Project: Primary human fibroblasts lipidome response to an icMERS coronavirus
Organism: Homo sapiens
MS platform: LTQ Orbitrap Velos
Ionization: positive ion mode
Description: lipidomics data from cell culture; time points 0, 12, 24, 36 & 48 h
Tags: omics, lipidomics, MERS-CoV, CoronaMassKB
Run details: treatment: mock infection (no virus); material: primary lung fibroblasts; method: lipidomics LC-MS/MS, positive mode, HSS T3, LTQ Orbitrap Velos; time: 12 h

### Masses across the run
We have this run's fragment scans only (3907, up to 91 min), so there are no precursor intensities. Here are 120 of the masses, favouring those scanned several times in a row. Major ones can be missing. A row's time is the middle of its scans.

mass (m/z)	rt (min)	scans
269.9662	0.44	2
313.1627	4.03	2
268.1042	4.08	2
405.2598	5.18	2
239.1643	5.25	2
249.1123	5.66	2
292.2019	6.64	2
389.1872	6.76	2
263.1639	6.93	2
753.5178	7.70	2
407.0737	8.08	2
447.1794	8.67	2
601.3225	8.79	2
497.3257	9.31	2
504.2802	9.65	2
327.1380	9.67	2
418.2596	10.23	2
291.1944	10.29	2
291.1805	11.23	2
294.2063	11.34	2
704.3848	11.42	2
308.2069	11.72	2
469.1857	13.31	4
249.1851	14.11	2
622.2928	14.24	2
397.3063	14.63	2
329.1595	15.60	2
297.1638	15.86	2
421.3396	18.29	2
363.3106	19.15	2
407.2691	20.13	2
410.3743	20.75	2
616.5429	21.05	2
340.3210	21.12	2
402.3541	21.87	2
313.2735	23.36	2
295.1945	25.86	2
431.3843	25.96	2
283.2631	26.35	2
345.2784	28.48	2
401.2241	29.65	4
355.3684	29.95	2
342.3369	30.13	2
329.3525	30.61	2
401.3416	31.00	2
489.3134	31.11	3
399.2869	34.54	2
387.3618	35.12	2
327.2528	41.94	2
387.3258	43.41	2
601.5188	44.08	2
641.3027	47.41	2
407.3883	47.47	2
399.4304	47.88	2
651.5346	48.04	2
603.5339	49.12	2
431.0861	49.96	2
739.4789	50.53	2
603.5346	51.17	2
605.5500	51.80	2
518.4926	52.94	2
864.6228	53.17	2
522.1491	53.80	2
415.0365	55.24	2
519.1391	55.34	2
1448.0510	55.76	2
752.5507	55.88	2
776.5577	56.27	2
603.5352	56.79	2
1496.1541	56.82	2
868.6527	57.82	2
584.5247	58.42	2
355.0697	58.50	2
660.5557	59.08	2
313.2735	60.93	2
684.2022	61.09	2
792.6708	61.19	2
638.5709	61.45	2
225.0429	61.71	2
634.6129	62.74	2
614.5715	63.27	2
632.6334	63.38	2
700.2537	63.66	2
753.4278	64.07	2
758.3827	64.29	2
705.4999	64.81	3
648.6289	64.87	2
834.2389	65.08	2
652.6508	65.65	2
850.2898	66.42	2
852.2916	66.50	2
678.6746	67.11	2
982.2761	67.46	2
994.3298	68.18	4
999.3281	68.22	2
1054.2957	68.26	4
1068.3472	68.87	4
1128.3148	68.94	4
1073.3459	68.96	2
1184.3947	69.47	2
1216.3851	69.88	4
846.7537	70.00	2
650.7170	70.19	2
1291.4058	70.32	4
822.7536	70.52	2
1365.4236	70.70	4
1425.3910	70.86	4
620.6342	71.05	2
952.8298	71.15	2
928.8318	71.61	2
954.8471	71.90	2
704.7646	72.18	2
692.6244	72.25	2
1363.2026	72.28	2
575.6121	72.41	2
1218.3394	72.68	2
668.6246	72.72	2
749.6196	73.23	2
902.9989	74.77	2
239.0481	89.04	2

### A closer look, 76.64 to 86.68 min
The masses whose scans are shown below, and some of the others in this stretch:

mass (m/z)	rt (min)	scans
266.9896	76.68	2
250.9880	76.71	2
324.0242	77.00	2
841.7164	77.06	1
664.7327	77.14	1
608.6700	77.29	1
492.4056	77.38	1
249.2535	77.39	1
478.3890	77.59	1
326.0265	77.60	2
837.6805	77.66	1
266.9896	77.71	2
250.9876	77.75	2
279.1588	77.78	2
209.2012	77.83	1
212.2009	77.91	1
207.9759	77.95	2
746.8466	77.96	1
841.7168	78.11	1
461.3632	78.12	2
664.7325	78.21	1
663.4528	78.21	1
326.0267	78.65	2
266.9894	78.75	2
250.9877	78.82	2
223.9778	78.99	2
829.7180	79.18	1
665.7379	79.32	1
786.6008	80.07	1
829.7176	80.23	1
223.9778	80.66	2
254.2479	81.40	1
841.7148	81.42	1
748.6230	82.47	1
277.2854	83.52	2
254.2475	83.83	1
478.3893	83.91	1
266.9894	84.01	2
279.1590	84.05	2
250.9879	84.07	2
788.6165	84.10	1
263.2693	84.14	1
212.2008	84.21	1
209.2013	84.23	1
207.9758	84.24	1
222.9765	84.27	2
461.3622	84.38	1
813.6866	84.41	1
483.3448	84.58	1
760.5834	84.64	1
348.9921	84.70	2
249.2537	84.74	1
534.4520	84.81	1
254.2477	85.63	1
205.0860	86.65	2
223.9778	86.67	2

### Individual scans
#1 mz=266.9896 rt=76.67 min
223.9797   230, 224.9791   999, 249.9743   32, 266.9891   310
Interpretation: Reads as inorganic or metal-containing ion. Confidence 0.80.

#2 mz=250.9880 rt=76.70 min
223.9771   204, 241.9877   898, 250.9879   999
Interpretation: Reads as inorganic or metal-containing ion. Confidence 0.80.

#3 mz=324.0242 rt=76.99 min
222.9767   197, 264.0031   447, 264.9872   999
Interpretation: Losses from the precursor: C2H4O2 to 264.0031. Ranked ion formulas (unconfirmed): C8H16KNO8P+ 0.35.

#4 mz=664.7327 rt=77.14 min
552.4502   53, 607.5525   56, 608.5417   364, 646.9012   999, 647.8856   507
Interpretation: Reads as inorganic or metal-containing ion. A better scan would help confirm this. Confidence 0.78.

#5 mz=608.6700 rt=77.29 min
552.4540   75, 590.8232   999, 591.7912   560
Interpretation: Reads as inorganic or metal-containing ion. A better scan would help confirm this. Confidence 0.78.

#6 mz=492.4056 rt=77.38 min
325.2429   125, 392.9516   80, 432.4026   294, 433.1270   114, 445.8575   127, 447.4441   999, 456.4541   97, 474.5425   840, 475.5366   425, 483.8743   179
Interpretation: Best ion formula, uncertain: C30H54NO4+. A better scan would help confirm this. Much of the strong signal is not assigned to this ion.

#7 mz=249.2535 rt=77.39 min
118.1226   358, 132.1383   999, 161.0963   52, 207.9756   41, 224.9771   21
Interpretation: Fragments with one fitting formula: 132.1383 C7H18NO+, 118.1226 C6H16NO+.

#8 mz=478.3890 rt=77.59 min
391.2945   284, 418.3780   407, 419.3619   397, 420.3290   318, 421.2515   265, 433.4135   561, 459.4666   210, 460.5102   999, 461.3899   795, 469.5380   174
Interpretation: Best ion formula, uncertain: C29H52NO4+. A better scan would help confirm this. Much of the strong signal is not assigned to this ion.

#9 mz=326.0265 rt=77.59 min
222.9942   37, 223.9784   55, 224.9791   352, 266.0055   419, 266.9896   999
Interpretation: Losses from the precursor: C2H4O2 to 266.0055. Ranked ion formulas (unconfirmed): C12H12N3O4S2+ 0.80. The first would be C12H11N3O4S2 as [M+H]+. If C12H12N3O4S2+: assigned ions: 266.9896 C10H7N2O3S2+, 266.0055 C10H8N3O2S2+, 224.9791 C8H5N2O2S2+, 223.9784 C4H6N3O4S2+.

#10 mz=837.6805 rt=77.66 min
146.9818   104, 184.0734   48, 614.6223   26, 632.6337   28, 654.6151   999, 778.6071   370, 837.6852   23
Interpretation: Likely the lipid SM 42:1;O2 (C47H95N2O6P, [M+Na]+). Confidence 0.83.
Peak formulas, by exact mass: 837.6852 C47H95N2NaO6P+ precursor | 778.6071 C44H86NNaO6P+ (C3H9N lost) | 146.9818 C2H5NaO4P+

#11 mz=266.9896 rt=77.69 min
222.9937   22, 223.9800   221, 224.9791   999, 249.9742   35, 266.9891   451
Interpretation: Reads as inorganic or metal-containing ion. Confidence 0.80.

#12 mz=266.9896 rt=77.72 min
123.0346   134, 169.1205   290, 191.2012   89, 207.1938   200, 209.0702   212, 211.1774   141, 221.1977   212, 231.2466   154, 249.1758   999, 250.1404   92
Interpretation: Reads as inorganic or metal-containing ion. A better scan would help confirm this. Confidence 0.78.

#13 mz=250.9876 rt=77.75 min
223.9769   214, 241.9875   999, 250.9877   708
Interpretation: Reads as inorganic or metal-containing ion. Confidence 0.80.

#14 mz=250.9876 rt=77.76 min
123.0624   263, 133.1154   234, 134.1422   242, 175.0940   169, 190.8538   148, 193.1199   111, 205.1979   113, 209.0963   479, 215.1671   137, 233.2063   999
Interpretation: Reads as inorganic or metal-containing ion. A better scan would help confirm this. Confidence 0.78.

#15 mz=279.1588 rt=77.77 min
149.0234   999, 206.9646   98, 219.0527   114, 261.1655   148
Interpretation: Likely formula C16H22O4 ([M+H]+, ion C16H23O4+). Confidence 0.78.
Ranked candidates for C16H22O4 [M+H]+: Octyl hydrogen phthalate, CCCCCCCCOC(=O)c1ccccc1C(=O)O, p=28% | Diisobutyl phthalate, CC(C)COC(=O)c1ccccc1C(=O)OCC(C)C, p=7% | Dibutyl phthalate, CCCCOC(=O)c1ccccc1C(=O)OCCCC, p=7% | none of these, p=58%
Peak formulas, by exact mass: 149.0234 C8H5O3+

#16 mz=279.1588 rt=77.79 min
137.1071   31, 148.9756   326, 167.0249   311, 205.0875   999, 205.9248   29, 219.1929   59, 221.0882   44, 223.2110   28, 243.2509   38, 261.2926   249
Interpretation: Composition C16H23O4+; not identified further. A better scan would help confirm this.

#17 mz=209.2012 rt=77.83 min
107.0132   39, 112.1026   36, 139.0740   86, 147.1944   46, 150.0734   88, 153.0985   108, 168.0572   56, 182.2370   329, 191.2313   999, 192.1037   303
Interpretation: Composition C13H25N2+; not identified further. A better scan would help confirm this. Much of the strong signal is not assigned to this ion.

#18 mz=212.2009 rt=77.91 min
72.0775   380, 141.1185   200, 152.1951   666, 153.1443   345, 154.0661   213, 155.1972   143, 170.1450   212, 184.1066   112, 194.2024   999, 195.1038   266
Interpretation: Best ion formula, uncertain: C13H26NO+. A better scan would help confirm this. Much of the strong signal is not assigned to this ion.

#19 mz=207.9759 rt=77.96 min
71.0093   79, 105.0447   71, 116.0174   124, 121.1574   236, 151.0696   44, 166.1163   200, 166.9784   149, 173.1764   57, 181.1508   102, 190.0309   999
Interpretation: Not annotated.

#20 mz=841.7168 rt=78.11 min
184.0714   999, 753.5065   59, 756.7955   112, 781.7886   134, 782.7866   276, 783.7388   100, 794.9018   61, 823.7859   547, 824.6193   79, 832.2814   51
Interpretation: Best ion formula, uncertain: C49H98N2O6P+.

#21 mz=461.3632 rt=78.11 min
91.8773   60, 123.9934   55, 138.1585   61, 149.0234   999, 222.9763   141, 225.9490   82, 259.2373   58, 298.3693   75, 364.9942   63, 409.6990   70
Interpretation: Likely formula C29H48O4 ([M+H]+, ion C29H49O4+). Confidence 0.80. Class: Benzene and substituted derivatives. A better scan would help confirm this.
Ranked candidates for C29H48O4 [M+H]+: 1-O-decyl 2-O-undecyl benzene-1,2-dicarboxylate, CCCCCCCCCCCOC(=O)c1ccccc1C(=O)OCCCCCCCCCC, p=12% | 2-henicosoxycarbonylbenzoic acid, CCCCCCCCCCCCCCCCCCCCCOC(=O)c1ccccc1C(=O)O, p=4% | 1-O-octyl 2-O-tridecyl benzene-1,2-dicarboxylate, CCCCCCCCCCCCCOC(=O)c1ccccc1C(=O)OCCCCCCCC, p=3% | none of these, p=81%
Peak formulas, by exact mass: 149.0234 C8H5O3+

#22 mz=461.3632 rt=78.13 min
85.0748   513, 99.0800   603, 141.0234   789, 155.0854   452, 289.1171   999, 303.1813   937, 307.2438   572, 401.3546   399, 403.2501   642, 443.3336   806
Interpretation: Best ion formula, uncertain: C29H49O4+. A better scan would help confirm this. Much of the strong signal is not assigned to this ion.

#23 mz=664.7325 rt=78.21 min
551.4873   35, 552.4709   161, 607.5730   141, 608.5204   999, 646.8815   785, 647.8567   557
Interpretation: Reads as inorganic or metal-containing ion. Confidence 0.80.

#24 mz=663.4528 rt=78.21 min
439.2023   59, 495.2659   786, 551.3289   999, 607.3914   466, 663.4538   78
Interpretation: Likely Tris(2,4-di-tert-butylphenyl)phosphate, CC(C)(C)c1ccc(OP(=O)(Oc2ccc(C(C)(C)C)cc2C(C)(C)C)Oc2ccc(C(C)(C)C)cc2C(C)(C)C)c(C(C)(C)C)c1 (C42H63O4P, [M+H]+). Confidence 0.80. Class: Organic phosphoric acids and derivatives.
Ranked candidates for C42H63O4P [M+H]+: Tris(2,4-di-tert-butylphenyl)phosphate, CC(C)(C)c1ccc(OP(=O)(Oc2ccc(C(C)(C)C)cc2C(C)(C)C)Oc2ccc(C(C)(C)C)cc2C(C)(C)C)c(C(C)(C)C)c1, p=80% | tris(3,5-ditert-butylphenyl) phosphate, CC(C)(C)c1cc(OP(=O)(Oc2cc(C(C)(C)C)cc(C(C)(C)C)c2)Oc2cc(C(C)(C)C)cc(C(C)(C)C)c2)cc(C(C)(C)C)c1, p=4% | none of these, p=16%
Peak formulas, by exact mass: 663.4538 C42H64O4P+ precursor | 607.3914 C38H56O4P+ (C4H8 lost) | 551.3289 C34H48O4P+ | 495.2659 C30H40O4P+ | 439.2023 C26H32O4P+

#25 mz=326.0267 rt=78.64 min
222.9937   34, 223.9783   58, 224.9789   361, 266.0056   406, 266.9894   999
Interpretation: Losses from the precursor: C2H4O2 to 266.0056. Ranked ion formulas (unconfirmed): C12H12N3O4S2+ 0.49.

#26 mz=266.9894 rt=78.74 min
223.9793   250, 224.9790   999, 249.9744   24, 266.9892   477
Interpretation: Reads as inorganic or metal-containing ion. Confidence 0.80.

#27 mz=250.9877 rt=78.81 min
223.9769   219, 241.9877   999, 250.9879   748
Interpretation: Reads as inorganic or metal-containing ion. Confidence 0.80.

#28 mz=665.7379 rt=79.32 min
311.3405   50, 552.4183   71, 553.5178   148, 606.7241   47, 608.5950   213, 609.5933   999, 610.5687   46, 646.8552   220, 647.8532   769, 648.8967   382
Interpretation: Reads as inorganic or metal-containing ion. Confidence 0.65.

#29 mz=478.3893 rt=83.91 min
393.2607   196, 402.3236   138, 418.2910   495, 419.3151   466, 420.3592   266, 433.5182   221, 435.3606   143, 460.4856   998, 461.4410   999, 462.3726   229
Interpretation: Best ion formula, uncertain: C29H52NO4+. A better scan would help confirm this. Much of the strong signal is not assigned to this ion.

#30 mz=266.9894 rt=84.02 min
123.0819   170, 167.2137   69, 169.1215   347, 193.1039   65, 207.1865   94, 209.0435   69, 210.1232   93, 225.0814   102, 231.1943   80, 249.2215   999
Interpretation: Reads as inorganic or metal-containing ion. A better scan would help confirm this. Confidence 0.78.

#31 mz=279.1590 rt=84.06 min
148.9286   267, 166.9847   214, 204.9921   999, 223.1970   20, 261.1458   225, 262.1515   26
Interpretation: Composition C16H23O4+; not identified further. A better scan would help confirm this. Much of the strong signal is not assigned to this ion.

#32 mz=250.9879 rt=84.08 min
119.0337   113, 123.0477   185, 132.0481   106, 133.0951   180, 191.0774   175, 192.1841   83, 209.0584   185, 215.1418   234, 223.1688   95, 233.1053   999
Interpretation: Reads as inorganic or metal-containing ion. A better scan would help confirm this. Confidence 0.78.

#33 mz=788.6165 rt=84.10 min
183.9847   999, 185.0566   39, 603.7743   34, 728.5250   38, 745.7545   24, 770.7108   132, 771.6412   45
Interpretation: Best ion formula, uncertain: C44H87NO8P+. Much of the strong signal is not assigned to this ion.

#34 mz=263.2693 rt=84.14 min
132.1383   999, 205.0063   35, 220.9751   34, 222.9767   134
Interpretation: Best ion formula, uncertain: C14H35N2O2+. Confidence 0.81.
Peak formulas, by exact mass: 132.1383 C7H18NO+

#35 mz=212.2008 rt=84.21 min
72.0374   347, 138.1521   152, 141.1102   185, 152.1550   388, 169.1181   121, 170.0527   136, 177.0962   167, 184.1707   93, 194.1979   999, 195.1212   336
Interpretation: Best ion formula, uncertain: C13H26NO+. Much of the strong signal is not assigned to this ion.

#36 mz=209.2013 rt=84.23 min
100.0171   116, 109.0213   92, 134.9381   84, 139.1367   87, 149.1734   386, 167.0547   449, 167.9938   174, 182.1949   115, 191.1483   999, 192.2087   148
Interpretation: Composition C13H25N2+; not identified further. A better scan would help confirm this. Much of the strong signal is not assigned to this ion.

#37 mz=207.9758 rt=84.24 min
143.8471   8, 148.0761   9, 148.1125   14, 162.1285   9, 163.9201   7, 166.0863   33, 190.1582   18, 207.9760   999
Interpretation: Not annotated.

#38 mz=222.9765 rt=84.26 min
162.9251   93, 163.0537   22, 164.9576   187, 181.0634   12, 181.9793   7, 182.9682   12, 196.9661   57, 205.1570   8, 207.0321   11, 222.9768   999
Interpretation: Reads as inorganic or metal-containing ion. Confidence 0.80.

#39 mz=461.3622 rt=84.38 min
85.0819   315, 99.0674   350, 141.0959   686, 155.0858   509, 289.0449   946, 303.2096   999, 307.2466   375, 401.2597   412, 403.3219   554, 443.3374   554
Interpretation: Composition C29H49O4+; not identified further. A better scan would help confirm this. Much of the strong signal is not assigned to this ion.

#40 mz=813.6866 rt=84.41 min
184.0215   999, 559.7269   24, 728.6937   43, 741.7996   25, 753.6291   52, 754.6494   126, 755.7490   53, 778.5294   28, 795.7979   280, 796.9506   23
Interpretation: Best ion formula, uncertain: C47H94N2O6P+. A better scan would help confirm this. Much of the strong signal is not assigned to this ion.

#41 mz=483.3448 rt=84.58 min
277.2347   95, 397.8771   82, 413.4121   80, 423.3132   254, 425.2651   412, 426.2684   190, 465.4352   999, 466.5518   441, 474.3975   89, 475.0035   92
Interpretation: Best ion formula, uncertain: C29H48NaO4+. This ion alone may not settle the call.

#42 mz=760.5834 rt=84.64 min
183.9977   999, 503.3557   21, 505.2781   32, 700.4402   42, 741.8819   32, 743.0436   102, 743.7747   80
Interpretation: Best ion formula, uncertain: C42H83NO8P+. A better scan would help confirm this. Much of the strong signal is not assigned to this ion.

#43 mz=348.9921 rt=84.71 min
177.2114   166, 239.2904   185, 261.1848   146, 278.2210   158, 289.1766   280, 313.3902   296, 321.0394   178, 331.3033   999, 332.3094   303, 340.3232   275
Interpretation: Unknown.

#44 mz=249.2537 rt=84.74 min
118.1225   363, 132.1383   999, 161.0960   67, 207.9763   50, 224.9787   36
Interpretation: Fragments with one fitting formula: 132.1383 C7H18NO+, 118.1225 C6H16NO+.

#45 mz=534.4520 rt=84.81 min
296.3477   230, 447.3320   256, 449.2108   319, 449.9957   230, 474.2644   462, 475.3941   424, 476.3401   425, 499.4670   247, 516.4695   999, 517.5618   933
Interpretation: Best ion formula, uncertain: C33H60NO4+.

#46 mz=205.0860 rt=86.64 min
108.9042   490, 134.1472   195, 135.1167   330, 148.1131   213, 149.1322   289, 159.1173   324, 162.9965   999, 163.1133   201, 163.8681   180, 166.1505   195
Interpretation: Not annotated.

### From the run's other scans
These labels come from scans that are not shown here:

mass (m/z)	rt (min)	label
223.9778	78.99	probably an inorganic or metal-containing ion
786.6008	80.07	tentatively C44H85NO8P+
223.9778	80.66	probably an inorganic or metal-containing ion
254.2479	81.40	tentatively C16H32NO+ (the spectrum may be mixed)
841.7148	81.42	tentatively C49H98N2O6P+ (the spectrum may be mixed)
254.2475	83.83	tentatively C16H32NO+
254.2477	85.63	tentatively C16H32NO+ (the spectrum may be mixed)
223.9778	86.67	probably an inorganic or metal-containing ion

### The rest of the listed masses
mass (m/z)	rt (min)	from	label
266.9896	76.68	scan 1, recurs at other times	probably an inorganic or metal-containing ion (perhaps background, or a peak's tail)
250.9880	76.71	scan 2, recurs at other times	probably an inorganic or metal-containing ion (perhaps background, or a peak's tail)
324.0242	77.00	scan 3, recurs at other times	unknown (perhaps background, or a peak's tail)
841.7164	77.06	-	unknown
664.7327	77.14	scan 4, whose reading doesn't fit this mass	unknown
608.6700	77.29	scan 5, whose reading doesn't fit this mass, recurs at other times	unknown (perhaps background, or a peak's tail)
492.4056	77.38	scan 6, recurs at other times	tentatively C30H54NO4+ (the spectrum may be mixed) (perhaps background, or a peak's tail)
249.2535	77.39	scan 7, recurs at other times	unknown (perhaps background, or a peak's tail)
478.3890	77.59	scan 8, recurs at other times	tentatively C29H52NO4+ (the spectrum may be mixed) (perhaps background, or a peak's tail)
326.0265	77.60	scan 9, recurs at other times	unknown (perhaps background, or a peak's tail)
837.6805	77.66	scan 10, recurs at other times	likely SM 42:1;O2, C47H95N2O6P [M+Na]+ (perhaps background, or a peak's tail)
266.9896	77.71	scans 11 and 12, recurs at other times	probably an inorganic or metal-containing ion (perhaps background, or a peak's tail)
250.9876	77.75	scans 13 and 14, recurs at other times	probably an inorganic or metal-containing ion (perhaps background, or a peak's tail)
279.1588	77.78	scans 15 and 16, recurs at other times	probably C16H22O4 [M+H]+ (perhaps background, or a peak's tail)
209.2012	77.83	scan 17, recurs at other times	probably C13H25N2+ (the spectrum may be mixed) (perhaps background, or a peak's tail)
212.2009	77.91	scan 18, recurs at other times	tentatively C13H26NO+ (the spectrum may be mixed) (perhaps background, or a peak's tail)
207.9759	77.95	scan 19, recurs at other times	unknown (perhaps background, or a peak's tail)
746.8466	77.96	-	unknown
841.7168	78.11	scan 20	tentatively C49H98N2O6P+
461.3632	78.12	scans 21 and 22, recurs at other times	probably C29H48O4 [M+H]+ (perhaps background, or a peak's tail)
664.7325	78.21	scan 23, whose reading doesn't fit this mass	unknown
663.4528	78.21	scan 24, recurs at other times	likely Tris(2,4-di-tert-butylphenyl)phosphate, C42H63O4P [M+H]+, usually a lab contaminant (perhaps background, or a peak's tail)
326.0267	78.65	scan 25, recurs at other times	unknown (perhaps background, or a peak's tail)
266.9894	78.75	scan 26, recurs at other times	probably an inorganic or metal-containing ion (perhaps background, or a peak's tail)
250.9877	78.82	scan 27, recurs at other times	probably an inorganic or metal-containing ion (perhaps background, or a peak's tail)
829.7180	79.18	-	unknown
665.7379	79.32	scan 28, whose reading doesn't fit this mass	unknown
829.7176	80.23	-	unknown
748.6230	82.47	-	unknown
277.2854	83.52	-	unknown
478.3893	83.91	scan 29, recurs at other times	tentatively C29H52NO4+ (the spectrum may be mixed) (perhaps background, or a peak's tail)
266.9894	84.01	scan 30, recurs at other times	probably an inorganic or metal-containing ion (perhaps background, or a peak's tail)
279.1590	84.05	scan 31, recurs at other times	probably C16H23O4+ (the spectrum may be mixed) (perhaps background, or a peak's tail)
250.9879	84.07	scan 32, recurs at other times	probably an inorganic or metal-containing ion (perhaps background, or a peak's tail)
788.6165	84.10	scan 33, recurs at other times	tentatively C44H87NO8P+ (the spectrum may be mixed) (perhaps background, or a peak's tail)
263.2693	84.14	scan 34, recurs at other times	tentatively C14H35N2O2+ (perhaps background, or a peak's tail)
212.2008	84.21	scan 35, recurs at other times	tentatively C13H26NO+ (the spectrum may be mixed) (perhaps background, or a peak's tail)
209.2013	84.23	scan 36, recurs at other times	probably C13H25N2+ (the spectrum may be mixed) (perhaps background, or a peak's tail)
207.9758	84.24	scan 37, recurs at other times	unknown (perhaps background, or a peak's tail)
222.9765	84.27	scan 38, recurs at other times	probably an inorganic or metal-containing ion (perhaps background, or a peak's tail)
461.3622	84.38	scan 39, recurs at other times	probably C29H49O4+ (the spectrum may be mixed) (perhaps background, or a peak's tail)
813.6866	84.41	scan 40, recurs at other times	tentatively C47H94N2O6P+ (the spectrum may be mixed) (perhaps background, or a peak's tail)
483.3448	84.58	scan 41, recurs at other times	tentatively C29H48NaO4+ (perhaps background, or a peak's tail)
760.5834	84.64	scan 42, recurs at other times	tentatively C42H83NO8P+ (the spectrum may be mixed) (perhaps background, or a peak's tail)
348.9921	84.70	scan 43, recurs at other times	unknown (perhaps background, or a peak's tail)
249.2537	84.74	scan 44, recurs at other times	unknown (perhaps background, or a peak's tail)
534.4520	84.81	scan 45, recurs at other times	tentatively C33H60NO4+ (perhaps background, or a peak's tail)
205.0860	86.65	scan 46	unknown